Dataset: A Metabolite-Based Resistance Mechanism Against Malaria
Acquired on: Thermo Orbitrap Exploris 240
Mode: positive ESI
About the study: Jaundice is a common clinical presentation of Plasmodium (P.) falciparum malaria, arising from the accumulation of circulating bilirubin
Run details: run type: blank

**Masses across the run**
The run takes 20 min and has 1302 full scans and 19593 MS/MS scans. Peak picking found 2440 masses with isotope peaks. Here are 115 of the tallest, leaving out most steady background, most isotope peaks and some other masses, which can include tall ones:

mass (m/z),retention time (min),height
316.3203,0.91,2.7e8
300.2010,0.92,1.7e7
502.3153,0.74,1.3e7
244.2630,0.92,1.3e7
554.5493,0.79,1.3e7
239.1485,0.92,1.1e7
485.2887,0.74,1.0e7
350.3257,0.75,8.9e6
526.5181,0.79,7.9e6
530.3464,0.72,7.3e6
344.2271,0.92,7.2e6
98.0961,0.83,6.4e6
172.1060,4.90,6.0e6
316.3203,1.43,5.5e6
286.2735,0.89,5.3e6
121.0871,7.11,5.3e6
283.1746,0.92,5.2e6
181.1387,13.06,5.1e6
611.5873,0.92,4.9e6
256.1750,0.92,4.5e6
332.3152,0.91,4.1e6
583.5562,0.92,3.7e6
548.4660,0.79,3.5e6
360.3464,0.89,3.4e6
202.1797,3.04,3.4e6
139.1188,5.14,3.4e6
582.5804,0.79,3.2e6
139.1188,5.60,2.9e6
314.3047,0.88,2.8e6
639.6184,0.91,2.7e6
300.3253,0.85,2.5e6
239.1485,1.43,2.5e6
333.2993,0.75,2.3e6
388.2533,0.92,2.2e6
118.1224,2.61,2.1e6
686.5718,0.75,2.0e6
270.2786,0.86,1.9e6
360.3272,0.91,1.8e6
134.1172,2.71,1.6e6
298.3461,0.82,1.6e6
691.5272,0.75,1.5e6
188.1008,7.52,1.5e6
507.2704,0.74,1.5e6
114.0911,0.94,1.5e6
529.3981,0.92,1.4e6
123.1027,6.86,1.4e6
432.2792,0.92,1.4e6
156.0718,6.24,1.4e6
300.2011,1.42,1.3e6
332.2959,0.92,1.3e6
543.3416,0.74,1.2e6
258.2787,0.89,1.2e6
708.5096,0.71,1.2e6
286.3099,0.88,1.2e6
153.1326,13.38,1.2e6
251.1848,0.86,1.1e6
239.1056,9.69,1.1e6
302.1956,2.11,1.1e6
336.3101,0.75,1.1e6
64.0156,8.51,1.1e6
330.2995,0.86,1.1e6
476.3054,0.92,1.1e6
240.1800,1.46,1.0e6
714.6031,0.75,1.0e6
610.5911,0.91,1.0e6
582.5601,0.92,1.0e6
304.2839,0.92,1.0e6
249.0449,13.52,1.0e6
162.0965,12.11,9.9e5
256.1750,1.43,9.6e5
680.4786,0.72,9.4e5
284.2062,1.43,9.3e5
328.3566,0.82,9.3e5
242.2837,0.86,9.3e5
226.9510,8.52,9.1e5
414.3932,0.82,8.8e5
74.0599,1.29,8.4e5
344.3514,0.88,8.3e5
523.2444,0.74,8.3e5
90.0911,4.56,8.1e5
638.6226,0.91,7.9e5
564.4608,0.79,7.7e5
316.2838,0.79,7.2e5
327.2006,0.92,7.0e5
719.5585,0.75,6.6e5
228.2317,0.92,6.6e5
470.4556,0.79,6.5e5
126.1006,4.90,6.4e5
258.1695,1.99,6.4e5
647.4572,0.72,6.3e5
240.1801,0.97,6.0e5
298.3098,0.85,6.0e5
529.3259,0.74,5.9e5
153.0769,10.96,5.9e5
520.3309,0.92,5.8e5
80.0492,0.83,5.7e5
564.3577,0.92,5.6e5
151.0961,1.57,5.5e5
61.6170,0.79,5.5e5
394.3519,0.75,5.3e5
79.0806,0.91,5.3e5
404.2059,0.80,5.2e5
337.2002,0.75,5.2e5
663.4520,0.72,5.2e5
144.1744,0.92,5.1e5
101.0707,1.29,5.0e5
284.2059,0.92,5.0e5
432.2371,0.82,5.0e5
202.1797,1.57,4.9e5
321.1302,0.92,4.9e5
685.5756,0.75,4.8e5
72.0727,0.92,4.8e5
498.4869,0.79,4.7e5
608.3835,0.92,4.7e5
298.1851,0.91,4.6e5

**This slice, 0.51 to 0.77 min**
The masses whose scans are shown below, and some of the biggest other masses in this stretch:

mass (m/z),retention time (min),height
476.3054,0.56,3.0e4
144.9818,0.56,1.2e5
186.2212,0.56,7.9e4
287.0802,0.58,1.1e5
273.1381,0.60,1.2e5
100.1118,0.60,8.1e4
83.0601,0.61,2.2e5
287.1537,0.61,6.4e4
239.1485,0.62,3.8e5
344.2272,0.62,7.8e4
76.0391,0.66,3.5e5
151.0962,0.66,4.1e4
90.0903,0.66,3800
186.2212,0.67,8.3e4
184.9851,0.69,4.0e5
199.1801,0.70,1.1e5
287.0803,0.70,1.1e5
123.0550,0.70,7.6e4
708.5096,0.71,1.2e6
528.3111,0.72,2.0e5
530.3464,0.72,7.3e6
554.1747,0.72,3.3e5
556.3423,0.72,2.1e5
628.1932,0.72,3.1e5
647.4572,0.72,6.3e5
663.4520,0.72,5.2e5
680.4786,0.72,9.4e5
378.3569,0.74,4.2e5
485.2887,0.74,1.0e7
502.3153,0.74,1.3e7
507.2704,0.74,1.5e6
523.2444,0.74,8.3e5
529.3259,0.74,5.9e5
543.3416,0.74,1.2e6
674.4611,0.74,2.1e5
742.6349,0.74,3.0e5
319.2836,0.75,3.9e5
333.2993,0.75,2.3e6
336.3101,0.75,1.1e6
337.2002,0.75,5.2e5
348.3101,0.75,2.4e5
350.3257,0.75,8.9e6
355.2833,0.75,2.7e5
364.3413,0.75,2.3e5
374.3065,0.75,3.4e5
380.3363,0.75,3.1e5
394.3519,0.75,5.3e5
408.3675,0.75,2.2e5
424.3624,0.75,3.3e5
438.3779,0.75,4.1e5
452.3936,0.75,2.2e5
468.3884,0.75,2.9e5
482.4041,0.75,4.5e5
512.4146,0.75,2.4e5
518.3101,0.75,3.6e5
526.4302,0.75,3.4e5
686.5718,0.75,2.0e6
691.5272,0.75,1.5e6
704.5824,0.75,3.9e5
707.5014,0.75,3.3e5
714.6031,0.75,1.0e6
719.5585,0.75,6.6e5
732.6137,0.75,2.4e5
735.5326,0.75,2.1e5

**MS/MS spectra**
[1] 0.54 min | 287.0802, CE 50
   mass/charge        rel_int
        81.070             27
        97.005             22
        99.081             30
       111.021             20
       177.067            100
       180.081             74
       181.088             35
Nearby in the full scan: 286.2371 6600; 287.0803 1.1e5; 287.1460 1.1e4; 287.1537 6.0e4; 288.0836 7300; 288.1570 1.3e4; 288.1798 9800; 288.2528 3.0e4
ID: Ion C9H21O6P2+, likely [M+H]+ of C9H20O6P2; structure open.
Candidates for C9H20O6P2 [M+H]+, with the chance of each:
  CCC1(COP(C)(=O)OC)COP(C)(=O)OC1 (0.38)
  none of these (0.62)
Peaks:
  m/z 177.067 C7H14O3P+
  m/z 111.021 C2H8O3P+
  m/z 99.081 C6H11O+
  m/z 97.005 CH6O3P+
  m/z 81.070 C6H9+

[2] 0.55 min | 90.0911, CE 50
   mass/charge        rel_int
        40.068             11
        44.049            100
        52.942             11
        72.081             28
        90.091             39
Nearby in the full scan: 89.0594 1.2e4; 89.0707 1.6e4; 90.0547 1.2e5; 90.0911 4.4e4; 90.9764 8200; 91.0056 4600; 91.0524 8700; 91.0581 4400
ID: Ion C4H12NO+, likely [M+H]+ of C4H11NO; structure open. Likely class: Organonitrogen compounds. The spectrum may be mixed.
Candidates for C4H11NO [M+H]+, with the chance of each:
  Dimethylethanolamine, CN(C)CCO (0.34)
  none of these (0.66)
Peaks:
  m/z 90.091 C4H12NO+ precursor
  m/z 72.081 C4H10N+ (H2O lost)
  m/z 44.049 C2H6N+ (C2H6O lost)

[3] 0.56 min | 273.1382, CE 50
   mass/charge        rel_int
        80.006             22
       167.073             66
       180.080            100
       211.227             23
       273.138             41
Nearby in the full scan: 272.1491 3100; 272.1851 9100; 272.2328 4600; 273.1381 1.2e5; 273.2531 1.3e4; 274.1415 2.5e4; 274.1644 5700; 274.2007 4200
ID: Best ion formula, uncertain: C19H17N2+.
Candidates for C19H16N2 [M+H]+, with the chance of each:
  N,N'-diphenylbenzenecarboximidamide, c1ccc(N=C(Nc2ccccc2)c2ccccc2)cc1 (0.18)
  N-(benzhydrylideneamino)aniline, c1ccc(NN=C(c2ccccc2)c2ccccc2)cc1 (0.03)
  none of these (0.79)
Peaks:
  m/z 273.138 C19H17N2+ precursor
  m/z 180.080 C13H10N+ (C6H7N lost)
  m/z 167.073 C12H9N+•

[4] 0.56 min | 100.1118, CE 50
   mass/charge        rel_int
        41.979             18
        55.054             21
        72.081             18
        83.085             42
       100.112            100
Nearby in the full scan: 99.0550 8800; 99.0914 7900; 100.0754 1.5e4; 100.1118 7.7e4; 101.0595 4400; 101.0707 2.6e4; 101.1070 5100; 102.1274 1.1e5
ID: Ion C6H14N+, likely [M+H]+ of C6H13N; structure open. Likely class: Organonitrogen compounds.
Candidates for C6H13N [M+H]+, with the chance of each:
  Cyclohexylamine, NC1CCCCC1 (0.26)
  1,2-dimethylcyclobutan-1-amine, CC1CCC1(C)N (0.11)
  none of these (0.63)
Peaks:
  m/z 100.112 C6H14N+ precursor
  m/z 83.085 C6H11+ (NH3 lost)
  m/z 72.081 C4H10N+ (C2H4 lost)
  m/z 55.054 C4H7+ (C2H7N lost)

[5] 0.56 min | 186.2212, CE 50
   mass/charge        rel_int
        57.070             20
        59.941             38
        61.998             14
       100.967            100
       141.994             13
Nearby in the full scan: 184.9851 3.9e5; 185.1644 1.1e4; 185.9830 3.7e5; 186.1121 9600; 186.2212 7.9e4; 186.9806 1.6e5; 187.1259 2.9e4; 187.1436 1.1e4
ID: Best ion formula, uncertain: C12H28N+. Some main peaks are unassigned, so the spectrum may be mixed. The spectrum may be mixed.

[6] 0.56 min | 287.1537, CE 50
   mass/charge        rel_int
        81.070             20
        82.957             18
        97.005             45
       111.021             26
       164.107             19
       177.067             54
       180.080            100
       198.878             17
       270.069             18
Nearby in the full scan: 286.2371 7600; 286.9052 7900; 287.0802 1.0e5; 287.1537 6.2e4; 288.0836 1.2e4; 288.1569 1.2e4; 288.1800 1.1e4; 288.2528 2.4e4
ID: Unknown. The spectrum may be mixed.

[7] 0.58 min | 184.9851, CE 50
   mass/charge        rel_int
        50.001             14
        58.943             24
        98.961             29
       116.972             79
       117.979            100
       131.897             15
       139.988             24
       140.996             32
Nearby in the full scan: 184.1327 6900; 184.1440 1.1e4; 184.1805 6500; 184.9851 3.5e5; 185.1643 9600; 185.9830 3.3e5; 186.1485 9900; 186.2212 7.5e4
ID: Reads as inorganic or metal-containing ion.

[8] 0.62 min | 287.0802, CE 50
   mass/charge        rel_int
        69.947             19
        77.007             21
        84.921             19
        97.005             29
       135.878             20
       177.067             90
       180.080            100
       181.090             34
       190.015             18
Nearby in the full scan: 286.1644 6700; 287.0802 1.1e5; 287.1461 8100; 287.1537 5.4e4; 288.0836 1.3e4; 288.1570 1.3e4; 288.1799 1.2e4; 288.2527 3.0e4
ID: Best ion formula, uncertain: C9H21O6P2+. A better scan would help confirm this. Some main peaks are unassigned, so the spectrum may be mixed.

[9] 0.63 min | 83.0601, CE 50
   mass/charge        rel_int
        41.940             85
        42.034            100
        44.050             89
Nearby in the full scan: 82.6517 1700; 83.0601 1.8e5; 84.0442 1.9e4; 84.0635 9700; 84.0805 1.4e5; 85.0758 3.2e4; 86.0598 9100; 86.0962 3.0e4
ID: Ion formula C4H7N2+; adduct and structure open.
Peaks:
  m/z 44.050 C2H6N+ (C2HN lost)
  m/z 42.034 C2H4N+ (C2H3N lost)

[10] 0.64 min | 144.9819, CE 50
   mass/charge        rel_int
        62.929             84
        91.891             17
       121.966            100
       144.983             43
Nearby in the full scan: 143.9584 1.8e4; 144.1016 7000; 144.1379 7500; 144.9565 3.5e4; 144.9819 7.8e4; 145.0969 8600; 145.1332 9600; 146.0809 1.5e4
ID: Reads as inorganic or metal-containing ion. A better scan would help confirm this.

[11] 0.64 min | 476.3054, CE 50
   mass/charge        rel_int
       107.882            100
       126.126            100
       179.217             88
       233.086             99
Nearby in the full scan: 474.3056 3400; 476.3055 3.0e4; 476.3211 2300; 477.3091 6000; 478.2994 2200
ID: Best ion formula, uncertain: C20H46NO11+. A better scan would help confirm this.

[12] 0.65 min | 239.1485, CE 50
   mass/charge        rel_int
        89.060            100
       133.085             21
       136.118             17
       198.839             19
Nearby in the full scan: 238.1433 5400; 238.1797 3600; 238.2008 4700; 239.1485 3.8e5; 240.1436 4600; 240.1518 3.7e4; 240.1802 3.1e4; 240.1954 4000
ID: Ion C10H23O6+, likely [M+H]+ of C10H22O6; structure open.
Candidates for C10H22O6 [M+H]+, with the chance of each:
  pentaethylene glycol, OCCOCCOCCOCCOCCO (0.37)
  none of these (0.63)
Peaks:
  m/z 133.085 C6H13O3+
  m/z 89.060 C4H9O2+

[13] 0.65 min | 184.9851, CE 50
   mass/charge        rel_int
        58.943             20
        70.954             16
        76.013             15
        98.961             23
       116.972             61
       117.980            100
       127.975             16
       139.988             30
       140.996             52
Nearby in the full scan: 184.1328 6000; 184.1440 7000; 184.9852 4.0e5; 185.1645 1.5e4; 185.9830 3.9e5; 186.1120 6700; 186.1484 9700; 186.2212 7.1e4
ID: Reads as inorganic or metal-containing ion.

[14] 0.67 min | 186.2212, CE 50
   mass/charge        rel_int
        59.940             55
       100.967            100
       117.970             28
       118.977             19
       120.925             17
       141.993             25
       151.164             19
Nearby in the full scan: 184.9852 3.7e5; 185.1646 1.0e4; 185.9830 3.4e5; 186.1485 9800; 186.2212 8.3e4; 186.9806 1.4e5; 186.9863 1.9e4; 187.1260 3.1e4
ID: Best ion formula, uncertain: C12H28N+. A better scan would help confirm this. Some main peaks are unassigned, so the spectrum may be mixed. The spectrum may be mixed.

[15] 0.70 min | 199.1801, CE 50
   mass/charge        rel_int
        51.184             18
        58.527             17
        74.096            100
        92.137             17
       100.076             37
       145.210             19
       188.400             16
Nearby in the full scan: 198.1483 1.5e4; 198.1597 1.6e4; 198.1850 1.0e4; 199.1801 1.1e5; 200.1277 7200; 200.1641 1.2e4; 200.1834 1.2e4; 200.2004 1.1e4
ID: Ion C11H23N2O+, likely [M+H]+ of C11H22N2O; structure open. Likely class: Organic carbonic acids and derivatives.
Candidates for C11H22N2O [M+H]+, with the chance of each:
  3-cyclohexyl-1,1-diethylurea, CCN(CC)C(=O)NC1CCCCC1 (0.22)
  none of these (0.78)
Peaks:
  m/z 100.076 C5H10NO+ (C6H13N lost)
  m/z 74.096 C4H12N+

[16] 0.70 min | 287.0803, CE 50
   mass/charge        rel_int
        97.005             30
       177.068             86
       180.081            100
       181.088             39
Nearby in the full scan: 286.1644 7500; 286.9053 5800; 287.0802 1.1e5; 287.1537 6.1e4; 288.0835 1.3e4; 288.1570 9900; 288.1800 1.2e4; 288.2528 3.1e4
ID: Best ion formula, uncertain: C9H21O6P2+. A better scan would help confirm this.

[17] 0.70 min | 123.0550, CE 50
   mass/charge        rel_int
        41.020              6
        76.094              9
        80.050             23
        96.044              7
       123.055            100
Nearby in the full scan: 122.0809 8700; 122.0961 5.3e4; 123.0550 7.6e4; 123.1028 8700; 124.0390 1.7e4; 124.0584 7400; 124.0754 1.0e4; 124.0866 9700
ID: Ion C6H7N2O+, likely [M+H]+ of C6H6N2O; structure open.
Peaks:
  m/z 123.055 C6H7N2O+ precursor
  m/z 96.044 C5H6NO+ (HCN lost)
  m/z 80.050 C5H6N+ (HNCO lost)

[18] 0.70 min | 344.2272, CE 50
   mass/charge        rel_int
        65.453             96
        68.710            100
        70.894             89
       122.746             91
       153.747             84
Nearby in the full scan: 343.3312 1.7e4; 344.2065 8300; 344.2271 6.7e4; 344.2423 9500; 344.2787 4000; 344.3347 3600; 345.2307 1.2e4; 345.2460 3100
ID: Best ion formula, uncertain: C14H34NO8+. A better scan would help confirm this. Some main peaks are unassigned, so the spectrum may be mixed.

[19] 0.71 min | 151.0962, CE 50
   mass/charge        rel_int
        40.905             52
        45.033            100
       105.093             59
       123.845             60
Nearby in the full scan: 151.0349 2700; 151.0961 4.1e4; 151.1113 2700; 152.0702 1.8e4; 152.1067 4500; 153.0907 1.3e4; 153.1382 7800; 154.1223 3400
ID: Ion C6H15O4+, likely [M+H]+ of C6H14O4; structure open.

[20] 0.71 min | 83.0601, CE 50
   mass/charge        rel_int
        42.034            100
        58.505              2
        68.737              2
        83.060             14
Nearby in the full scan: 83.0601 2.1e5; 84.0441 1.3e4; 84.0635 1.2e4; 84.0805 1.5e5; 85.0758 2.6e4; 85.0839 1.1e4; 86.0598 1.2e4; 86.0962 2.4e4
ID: Ion formula C4H7N2+; adduct and structure open. A better scan would help confirm this.
Peaks:
  m/z 83.060 C4H7N2+ precursor
  m/z 42.034 C2H4N+ (C2H3N lost)

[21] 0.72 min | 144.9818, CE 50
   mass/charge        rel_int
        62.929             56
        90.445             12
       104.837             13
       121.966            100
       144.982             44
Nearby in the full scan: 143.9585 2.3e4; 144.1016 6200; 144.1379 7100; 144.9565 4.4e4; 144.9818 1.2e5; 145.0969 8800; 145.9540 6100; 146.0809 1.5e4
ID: Reads as inorganic or metal-containing ion.

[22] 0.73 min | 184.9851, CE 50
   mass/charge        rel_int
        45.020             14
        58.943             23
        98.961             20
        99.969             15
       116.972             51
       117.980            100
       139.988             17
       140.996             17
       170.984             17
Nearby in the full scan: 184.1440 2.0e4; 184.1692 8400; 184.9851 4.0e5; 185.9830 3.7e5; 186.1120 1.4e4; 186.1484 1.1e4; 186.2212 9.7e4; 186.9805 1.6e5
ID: Reads as inorganic or metal-containing ion.

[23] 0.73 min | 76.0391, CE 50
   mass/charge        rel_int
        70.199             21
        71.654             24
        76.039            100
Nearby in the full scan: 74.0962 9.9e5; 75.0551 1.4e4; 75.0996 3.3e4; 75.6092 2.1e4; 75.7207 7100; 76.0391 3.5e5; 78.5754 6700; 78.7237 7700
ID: Best ion formula, uncertain: C2H6NO2+. A better scan would help confirm this.

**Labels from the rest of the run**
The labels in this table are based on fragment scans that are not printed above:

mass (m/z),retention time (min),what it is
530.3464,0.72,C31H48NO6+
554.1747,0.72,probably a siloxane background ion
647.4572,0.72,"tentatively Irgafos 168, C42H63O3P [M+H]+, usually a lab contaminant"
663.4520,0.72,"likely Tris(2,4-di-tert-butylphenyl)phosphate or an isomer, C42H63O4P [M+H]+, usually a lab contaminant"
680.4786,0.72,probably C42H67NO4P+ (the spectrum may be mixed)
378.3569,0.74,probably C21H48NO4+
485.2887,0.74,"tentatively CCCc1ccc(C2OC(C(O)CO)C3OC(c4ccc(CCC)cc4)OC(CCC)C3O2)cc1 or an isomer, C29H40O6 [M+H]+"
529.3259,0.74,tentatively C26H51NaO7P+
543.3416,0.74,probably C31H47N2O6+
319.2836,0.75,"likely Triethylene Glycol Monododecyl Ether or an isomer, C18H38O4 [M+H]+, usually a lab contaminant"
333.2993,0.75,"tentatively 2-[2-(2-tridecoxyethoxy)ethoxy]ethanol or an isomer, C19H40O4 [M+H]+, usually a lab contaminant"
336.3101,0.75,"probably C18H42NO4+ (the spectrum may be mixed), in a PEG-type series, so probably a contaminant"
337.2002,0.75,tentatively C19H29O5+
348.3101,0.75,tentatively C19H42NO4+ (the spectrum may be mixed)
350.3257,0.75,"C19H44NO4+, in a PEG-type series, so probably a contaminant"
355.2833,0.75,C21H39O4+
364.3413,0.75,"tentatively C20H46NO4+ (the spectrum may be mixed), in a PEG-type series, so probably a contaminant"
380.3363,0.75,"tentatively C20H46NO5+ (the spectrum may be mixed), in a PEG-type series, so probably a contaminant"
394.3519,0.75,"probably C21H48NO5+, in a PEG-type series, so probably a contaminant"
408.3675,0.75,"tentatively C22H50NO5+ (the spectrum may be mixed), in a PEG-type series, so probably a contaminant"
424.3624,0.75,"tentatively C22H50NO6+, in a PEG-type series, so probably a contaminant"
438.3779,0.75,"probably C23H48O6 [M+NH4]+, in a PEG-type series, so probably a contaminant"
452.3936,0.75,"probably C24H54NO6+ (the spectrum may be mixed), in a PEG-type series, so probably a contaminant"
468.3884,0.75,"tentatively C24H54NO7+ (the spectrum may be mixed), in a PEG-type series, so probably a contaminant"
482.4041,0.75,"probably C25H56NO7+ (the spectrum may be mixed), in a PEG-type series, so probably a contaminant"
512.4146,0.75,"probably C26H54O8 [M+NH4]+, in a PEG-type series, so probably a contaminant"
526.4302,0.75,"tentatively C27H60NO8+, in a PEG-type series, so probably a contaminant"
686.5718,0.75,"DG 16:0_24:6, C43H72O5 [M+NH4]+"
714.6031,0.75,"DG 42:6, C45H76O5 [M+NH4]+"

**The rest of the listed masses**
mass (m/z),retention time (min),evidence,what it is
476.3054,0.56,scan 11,tentatively C20H46NO11+
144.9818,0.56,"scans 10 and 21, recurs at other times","probably an inorganic or metal-containing ion (perhaps background, or a peak's tail)"
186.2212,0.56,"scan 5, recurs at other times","tentatively C12H28N+ (the spectrum may be mixed) (perhaps background, or a peak's tail)"
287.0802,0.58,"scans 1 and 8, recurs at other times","probably C9H20O6P2 [M+H]+ (perhaps background, or a peak's tail)"
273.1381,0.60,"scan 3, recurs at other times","tentatively C19H17N2+ (perhaps background, or a peak's tail)"
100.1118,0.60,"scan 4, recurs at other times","probably C6H13N [M+H]+ (perhaps background, or a peak's tail)"
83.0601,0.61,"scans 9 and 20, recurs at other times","C4H7N2+ (perhaps background, or a peak's tail)"
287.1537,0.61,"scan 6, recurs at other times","unlabelled (perhaps background, or a peak's tail)"
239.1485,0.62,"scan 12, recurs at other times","probably C10H22O6 [M+H]+ (perhaps background, or a peak's tail)"
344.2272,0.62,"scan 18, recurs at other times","tentatively C14H34NO8+ (the spectrum may be mixed) (perhaps background, or a peak's tail)"
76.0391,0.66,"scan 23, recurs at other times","tentatively C2H6NO2+ (perhaps background, or a peak's tail)"
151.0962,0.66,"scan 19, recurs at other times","probably C6H14O4 [M+H]+ (perhaps background, or a peak's tail)"
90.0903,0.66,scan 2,probably C4H11NO [M+H]+ (the spectrum may be mixed)
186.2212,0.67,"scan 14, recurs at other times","tentatively C12H28N+ (the spectrum may be mixed) (perhaps background, or a peak's tail)"
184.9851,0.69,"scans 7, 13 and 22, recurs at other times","probably an inorganic or metal-containing ion (perhaps background, or a peak's tail)"
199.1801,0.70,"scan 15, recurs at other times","probably C11H22N2O [M+H]+ (perhaps background, or a peak's tail)"
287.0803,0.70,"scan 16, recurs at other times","tentatively C9H21O6P2+ (perhaps background, or a peak's tail)"
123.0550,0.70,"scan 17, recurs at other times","probably C6H6N2O [M+H]+ (perhaps background, or a peak's tail)"
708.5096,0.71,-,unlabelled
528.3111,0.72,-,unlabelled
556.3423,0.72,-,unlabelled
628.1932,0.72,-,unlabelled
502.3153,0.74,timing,probably [M+NH4]+ of the molecule that gives 485.2887 (C29H40O6)
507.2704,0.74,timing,probably [M+Na]+ of the molecule that gives 485.2887 (C29H40O6)
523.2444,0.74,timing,probably [M+K]+ of the molecule that gives 485.2887 (C29H40O6)
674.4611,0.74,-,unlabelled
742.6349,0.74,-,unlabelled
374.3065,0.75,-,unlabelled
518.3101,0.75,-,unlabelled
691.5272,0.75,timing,probably [M+Na]+ of the molecule that gives 686.5718 (DG 16:0_24:6)
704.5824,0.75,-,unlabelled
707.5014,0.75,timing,probably [M+K]+ of the molecule that gives 686.5718 (DG 16:0_24:6)
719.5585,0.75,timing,probably [M+Na]+ of the molecule that gives 714.6031 (DG 42:6)
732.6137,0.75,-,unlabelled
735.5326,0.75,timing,probably [M+K]+ of the molecule that gives 714.6031 (DG 42:6)

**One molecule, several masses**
- At 0.74 min, 4 masses probably come from one molecule, tentatively CCCc1ccc(C2OC(C(O)CO)C3OC(c4ccc(CCC)cc4)OC(CCC)C3O2)cc1 or an isomer (C29H40O6): 485.2887 [M+H]+, 507.2704 [M+Na]+, 502.3153 [M+NH4]+ and 523.2444 [M+K]+.
- At 0.75 min, 3 masses probably come from one molecule, DG 16:0_24:6 (C43H72O5): 686.5718 [M+NH4]+, 691.5272 [M+Na]+ and 707.5014 [M+K]+.
- At 0.75 min, 3 masses probably come from one molecule, DG 42:6 (C45H76O5): 714.6031 [M+NH4]+, 719.5585 [M+Na]+ and 735.5326 [M+K]+.